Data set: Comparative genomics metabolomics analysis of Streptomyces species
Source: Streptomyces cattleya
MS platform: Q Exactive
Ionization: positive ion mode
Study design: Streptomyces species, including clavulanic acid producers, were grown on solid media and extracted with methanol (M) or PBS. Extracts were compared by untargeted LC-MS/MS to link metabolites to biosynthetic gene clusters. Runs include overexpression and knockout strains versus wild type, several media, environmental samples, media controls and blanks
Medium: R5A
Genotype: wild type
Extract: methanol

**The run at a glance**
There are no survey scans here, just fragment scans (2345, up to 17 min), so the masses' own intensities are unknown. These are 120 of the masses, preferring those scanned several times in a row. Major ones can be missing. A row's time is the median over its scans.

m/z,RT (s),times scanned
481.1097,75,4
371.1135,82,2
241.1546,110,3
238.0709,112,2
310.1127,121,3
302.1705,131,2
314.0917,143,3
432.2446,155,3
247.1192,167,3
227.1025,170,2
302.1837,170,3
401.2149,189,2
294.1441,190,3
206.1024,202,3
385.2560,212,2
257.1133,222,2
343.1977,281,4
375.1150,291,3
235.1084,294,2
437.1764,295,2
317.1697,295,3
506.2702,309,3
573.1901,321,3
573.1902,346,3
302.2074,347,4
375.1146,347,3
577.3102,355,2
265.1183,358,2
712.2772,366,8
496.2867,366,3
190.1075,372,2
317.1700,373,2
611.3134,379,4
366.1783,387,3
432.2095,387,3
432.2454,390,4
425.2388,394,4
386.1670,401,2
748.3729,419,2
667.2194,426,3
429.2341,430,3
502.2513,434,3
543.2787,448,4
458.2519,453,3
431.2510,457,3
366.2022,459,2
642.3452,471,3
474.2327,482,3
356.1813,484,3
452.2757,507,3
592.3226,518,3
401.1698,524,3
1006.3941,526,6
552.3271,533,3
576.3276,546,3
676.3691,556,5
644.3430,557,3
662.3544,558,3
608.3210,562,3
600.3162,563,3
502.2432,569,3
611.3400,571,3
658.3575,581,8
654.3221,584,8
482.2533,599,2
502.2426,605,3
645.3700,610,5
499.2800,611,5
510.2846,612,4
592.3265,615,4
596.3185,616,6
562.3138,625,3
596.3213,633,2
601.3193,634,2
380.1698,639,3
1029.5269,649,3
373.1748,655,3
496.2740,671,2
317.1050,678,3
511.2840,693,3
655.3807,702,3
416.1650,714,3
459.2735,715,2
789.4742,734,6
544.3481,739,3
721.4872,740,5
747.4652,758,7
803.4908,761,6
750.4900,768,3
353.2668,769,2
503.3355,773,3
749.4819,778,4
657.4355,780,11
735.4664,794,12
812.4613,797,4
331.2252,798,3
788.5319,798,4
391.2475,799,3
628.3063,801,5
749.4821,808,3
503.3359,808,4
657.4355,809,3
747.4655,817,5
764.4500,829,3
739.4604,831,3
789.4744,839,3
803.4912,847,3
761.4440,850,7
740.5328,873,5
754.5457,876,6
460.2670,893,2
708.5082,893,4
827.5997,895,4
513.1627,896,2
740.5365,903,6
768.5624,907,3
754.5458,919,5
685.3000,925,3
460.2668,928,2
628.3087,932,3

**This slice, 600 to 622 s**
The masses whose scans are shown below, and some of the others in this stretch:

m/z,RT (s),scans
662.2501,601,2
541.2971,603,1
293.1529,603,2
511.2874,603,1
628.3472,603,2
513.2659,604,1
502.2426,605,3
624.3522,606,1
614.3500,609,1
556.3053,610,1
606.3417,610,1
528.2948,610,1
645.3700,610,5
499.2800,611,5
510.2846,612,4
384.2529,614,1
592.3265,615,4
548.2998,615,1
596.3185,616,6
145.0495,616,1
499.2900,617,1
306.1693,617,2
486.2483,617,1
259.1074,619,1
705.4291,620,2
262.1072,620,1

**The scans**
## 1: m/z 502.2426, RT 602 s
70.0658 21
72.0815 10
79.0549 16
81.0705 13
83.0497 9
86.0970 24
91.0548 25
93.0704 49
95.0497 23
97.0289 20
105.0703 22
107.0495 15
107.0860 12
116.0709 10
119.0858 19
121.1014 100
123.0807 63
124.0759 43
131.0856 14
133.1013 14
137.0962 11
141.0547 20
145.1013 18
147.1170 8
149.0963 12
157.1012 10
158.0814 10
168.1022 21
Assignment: Small ions: 124.0759 C7H10NO+, 123.0807 C8H11O+, 121.1014 C9H13+, 93.0704 C7H9+, 91.0548 C7H7+. Candidate ion formulas, none certain: C27H36NO8+ 0.27. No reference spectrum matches.

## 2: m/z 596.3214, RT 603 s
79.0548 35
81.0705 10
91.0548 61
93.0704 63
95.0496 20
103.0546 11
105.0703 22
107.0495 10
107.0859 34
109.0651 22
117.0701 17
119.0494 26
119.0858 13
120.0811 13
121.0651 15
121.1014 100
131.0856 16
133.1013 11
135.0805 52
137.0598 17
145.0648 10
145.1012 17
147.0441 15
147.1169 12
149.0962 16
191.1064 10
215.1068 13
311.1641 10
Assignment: Candidate ion formulas, none certain: C34H46NO8+ 0.80. If C34H46NO8+: fragment formulas: 135.0805 C9H11O+, 121.1014 C9H13+, 107.0859 C8H11+, 93.0704 C7H9+, 91.0548 C7H7+, 79.0548 C6H7+. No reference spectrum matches. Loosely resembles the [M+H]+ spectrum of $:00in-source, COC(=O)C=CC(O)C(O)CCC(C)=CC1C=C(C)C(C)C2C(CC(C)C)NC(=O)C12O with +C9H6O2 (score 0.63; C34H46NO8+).

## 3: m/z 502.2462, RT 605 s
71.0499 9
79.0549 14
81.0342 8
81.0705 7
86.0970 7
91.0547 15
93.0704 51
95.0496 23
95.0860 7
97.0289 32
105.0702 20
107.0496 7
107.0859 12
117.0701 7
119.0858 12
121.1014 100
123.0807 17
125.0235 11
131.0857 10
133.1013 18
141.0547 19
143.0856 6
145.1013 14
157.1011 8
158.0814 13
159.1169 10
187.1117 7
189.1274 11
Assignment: Small ions: 121.1014 C9H13+, 105.0702 C8H9+, 97.0289 C5H5O2+, 95.0496 C6H7O+, 93.0704 C7H9+. Candidate ion formulas, none certain: C24H40NO8S+ 0.64. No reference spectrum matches.

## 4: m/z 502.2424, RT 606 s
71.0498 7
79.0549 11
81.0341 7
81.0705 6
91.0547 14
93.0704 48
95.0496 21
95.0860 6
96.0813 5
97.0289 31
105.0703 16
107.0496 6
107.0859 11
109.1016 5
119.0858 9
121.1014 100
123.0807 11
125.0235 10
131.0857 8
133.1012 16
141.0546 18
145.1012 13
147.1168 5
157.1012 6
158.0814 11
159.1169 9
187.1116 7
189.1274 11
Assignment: Small ions: 141.0546 C7H9O3+, 121.1014 C9H13+, 97.0289 C5H5O2+, 95.0496 C6H7O+, 93.0704 C7H9+. Candidate ion formulas, none certain: C27H36NO8+ 0.16. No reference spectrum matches.

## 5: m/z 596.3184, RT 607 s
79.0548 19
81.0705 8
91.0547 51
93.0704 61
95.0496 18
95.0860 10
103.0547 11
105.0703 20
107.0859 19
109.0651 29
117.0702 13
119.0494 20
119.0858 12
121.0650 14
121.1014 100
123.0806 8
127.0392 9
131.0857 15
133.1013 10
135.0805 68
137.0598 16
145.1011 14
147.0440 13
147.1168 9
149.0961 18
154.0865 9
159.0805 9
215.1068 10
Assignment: Small ions: 135.0805 C9H11O+, 121.1014 C9H13+, 109.0651 C7H9O+, 93.0704 C7H9+, 91.0547 C7H7+. Candidate ion formulas, none certain: C29H46N3O10+ 0.11. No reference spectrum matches.

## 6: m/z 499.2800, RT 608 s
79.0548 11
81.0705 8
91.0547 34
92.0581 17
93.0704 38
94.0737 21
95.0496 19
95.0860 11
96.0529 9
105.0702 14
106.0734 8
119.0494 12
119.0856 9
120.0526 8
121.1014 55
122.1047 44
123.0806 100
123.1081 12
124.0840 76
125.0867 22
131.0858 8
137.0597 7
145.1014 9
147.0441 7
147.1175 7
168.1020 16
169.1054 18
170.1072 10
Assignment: Best ion formula, uncertain: C28H39N2O6+. Another ion of the same compound would help confirm this.

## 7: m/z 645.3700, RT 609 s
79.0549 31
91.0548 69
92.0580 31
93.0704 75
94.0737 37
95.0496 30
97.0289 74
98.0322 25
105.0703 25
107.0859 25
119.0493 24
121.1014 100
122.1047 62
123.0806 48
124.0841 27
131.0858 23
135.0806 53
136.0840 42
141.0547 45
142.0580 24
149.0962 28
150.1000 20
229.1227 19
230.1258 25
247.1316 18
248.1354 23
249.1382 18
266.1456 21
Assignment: Small ions: 135.0806 C9H11O+, 121.1014 C9H13+, 97.0289 C5H5O2+, 93.0704 C7H9+, 91.0548 C7H7+. Candidate ion formulas, none certain: C29H57O15+ 0.27. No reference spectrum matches.

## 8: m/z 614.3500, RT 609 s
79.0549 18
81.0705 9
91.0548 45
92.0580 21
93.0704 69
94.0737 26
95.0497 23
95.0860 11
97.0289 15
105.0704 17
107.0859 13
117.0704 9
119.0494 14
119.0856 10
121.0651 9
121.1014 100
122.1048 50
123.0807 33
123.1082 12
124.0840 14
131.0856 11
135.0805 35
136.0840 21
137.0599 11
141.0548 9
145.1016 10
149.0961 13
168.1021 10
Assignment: Small ions: 135.0805 C9H11O+, 123.0807 C8H11O+, 121.1014 C9H13+, 93.0704 C7H9+, 91.0548 C7H7+. No formula scored well. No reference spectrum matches.

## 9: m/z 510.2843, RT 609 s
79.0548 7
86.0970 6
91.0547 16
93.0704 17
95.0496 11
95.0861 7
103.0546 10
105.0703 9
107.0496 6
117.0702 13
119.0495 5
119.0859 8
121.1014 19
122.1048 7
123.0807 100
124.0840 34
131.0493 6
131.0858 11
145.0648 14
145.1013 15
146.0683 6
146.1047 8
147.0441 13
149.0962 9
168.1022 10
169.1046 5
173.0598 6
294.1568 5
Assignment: Small ions: 145.1013 C11H13+, 123.0807 C8H11O+, 121.1014 C9H13+, 93.0704 C7H9+, 91.0547 C7H7+. No formula scored well. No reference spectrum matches.

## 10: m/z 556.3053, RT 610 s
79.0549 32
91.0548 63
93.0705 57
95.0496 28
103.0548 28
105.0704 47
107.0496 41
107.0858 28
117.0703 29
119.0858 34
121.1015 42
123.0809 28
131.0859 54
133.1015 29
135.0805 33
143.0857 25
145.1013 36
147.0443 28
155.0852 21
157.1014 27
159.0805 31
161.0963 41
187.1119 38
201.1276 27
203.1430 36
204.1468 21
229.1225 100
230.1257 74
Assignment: Small ions: 131.0859 C10H11+, 121.1015 C9H13+, 105.0704 C8H9+, 93.0705 C7H9+, 91.0548 C7H7+. No formula scored well. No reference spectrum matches.

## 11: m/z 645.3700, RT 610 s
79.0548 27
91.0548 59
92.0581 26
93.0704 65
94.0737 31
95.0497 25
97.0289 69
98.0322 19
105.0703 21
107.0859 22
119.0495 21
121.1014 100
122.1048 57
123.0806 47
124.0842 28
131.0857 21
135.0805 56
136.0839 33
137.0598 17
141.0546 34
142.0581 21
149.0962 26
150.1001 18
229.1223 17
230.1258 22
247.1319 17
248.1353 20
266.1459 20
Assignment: Small ions: 135.0805 C9H11O+, 121.1014 C9H13+, 97.0289 C5H5O2+, 93.0704 C7H9+, 91.0548 C7H7+. No formula scored well. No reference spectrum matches.

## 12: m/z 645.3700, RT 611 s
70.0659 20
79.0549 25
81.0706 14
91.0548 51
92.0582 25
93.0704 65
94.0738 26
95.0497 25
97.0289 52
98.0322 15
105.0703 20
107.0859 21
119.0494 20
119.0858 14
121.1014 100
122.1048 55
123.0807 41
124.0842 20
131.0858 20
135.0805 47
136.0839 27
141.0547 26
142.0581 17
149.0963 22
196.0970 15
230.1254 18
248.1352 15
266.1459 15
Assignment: Small ions: 135.0805 C9H11O+, 121.1014 C9H13+, 97.0289 C5H5O2+, 93.0704 C7H9+, 91.0548 C7H7+. No formula scored well. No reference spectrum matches.

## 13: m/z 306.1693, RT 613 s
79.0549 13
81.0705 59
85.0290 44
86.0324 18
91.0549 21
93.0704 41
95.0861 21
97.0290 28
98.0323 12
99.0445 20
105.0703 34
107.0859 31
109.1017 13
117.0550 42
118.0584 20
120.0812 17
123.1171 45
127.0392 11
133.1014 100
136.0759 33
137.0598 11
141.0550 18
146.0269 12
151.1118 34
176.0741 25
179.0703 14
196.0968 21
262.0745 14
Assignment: Best ion formula, uncertain: C17H24NO4+. A better scan would help confirm this.

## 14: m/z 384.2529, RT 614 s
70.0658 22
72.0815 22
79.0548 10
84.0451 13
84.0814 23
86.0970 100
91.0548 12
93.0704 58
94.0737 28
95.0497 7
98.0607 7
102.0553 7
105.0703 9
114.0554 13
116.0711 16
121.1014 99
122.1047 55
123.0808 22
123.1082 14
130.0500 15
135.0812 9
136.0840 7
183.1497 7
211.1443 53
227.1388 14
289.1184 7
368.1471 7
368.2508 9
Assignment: Best ion formula, uncertain: C24H34NO3+.

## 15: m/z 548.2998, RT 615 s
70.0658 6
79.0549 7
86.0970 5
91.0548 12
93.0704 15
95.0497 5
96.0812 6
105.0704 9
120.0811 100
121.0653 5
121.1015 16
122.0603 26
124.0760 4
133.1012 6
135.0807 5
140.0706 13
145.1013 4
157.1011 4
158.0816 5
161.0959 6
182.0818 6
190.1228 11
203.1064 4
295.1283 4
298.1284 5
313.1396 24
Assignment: Small ions: 140.0706 C7H10NO2+, 122.0603 C7H8NO+, 121.1015 C9H13+, 120.0811 C8H10N+, 93.0704 C7H9+. Candidate ion formulas, none certain: C33H42NO6+ 0.22; C25H46N3O8S+ 0.14. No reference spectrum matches.

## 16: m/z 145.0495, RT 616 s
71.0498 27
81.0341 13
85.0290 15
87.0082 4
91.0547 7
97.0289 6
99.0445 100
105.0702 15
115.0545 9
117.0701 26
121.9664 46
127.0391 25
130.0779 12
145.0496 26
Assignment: Composition C6H9O4+; not identified further.

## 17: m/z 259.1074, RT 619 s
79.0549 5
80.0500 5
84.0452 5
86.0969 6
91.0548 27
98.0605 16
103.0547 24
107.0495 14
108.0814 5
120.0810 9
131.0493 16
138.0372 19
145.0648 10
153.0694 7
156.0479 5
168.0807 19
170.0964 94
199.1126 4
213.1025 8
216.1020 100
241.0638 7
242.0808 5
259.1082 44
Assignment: Fragment formulas: 216.1020 C13H14NO2+, 170.0964 C12H12N+, 168.0807 C12H10N+, 103.0547 C8H7+, 98.0605 C5H8NO+, 91.0548 C7H7+. Ion C14H15N2O3+, likely [M+H]+ of C14H14N2O3; structure open.
Chance of each structure for C14H14N2O3 [M+H]+:
NC(=O)c1ccn(C(Cc2ccccc2)C(=O)O)c1 (in silico) 13%
other 87%

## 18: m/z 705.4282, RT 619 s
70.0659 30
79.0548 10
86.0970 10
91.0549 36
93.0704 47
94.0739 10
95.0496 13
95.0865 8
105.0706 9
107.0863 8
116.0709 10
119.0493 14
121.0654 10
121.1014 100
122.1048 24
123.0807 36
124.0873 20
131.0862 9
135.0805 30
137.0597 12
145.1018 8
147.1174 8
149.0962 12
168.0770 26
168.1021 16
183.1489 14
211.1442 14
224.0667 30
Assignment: Small ions: 168.0770 C7H10N3O2+, 135.0805 C9H11O+, 123.0807 C8H11O+, 121.1014 C9H13+, 93.0704 C7H9+. No formula scored well. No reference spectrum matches.

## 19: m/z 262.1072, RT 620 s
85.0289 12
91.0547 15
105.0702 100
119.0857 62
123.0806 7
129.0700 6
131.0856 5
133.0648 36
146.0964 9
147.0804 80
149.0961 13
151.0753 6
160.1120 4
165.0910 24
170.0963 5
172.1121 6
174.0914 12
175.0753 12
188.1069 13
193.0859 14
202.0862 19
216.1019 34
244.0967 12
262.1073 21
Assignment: Composition C14H16NO4+; not identified further.

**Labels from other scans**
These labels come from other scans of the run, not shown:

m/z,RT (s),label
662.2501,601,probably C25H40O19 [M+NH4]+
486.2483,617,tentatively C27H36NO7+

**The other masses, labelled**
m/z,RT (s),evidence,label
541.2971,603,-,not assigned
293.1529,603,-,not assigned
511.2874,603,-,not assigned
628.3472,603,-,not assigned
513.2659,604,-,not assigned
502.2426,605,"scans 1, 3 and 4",not assigned
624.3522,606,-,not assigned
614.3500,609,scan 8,not assigned
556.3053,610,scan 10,not assigned
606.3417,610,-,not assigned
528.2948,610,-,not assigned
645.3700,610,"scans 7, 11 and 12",not assigned
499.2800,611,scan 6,tentatively C28H39N2O6+
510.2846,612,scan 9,not assigned
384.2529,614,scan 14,tentatively C24H34NO3+
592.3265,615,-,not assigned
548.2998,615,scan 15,not assigned
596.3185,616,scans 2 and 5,not assigned
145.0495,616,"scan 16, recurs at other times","C6H9O4+ (perhaps background, or a peak's tail)"
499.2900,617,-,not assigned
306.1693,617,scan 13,tentatively C17H24NO4+
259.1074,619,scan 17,probably C14H14N2O3 [M+H]+
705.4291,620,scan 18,not assigned
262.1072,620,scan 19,C14H16NO4+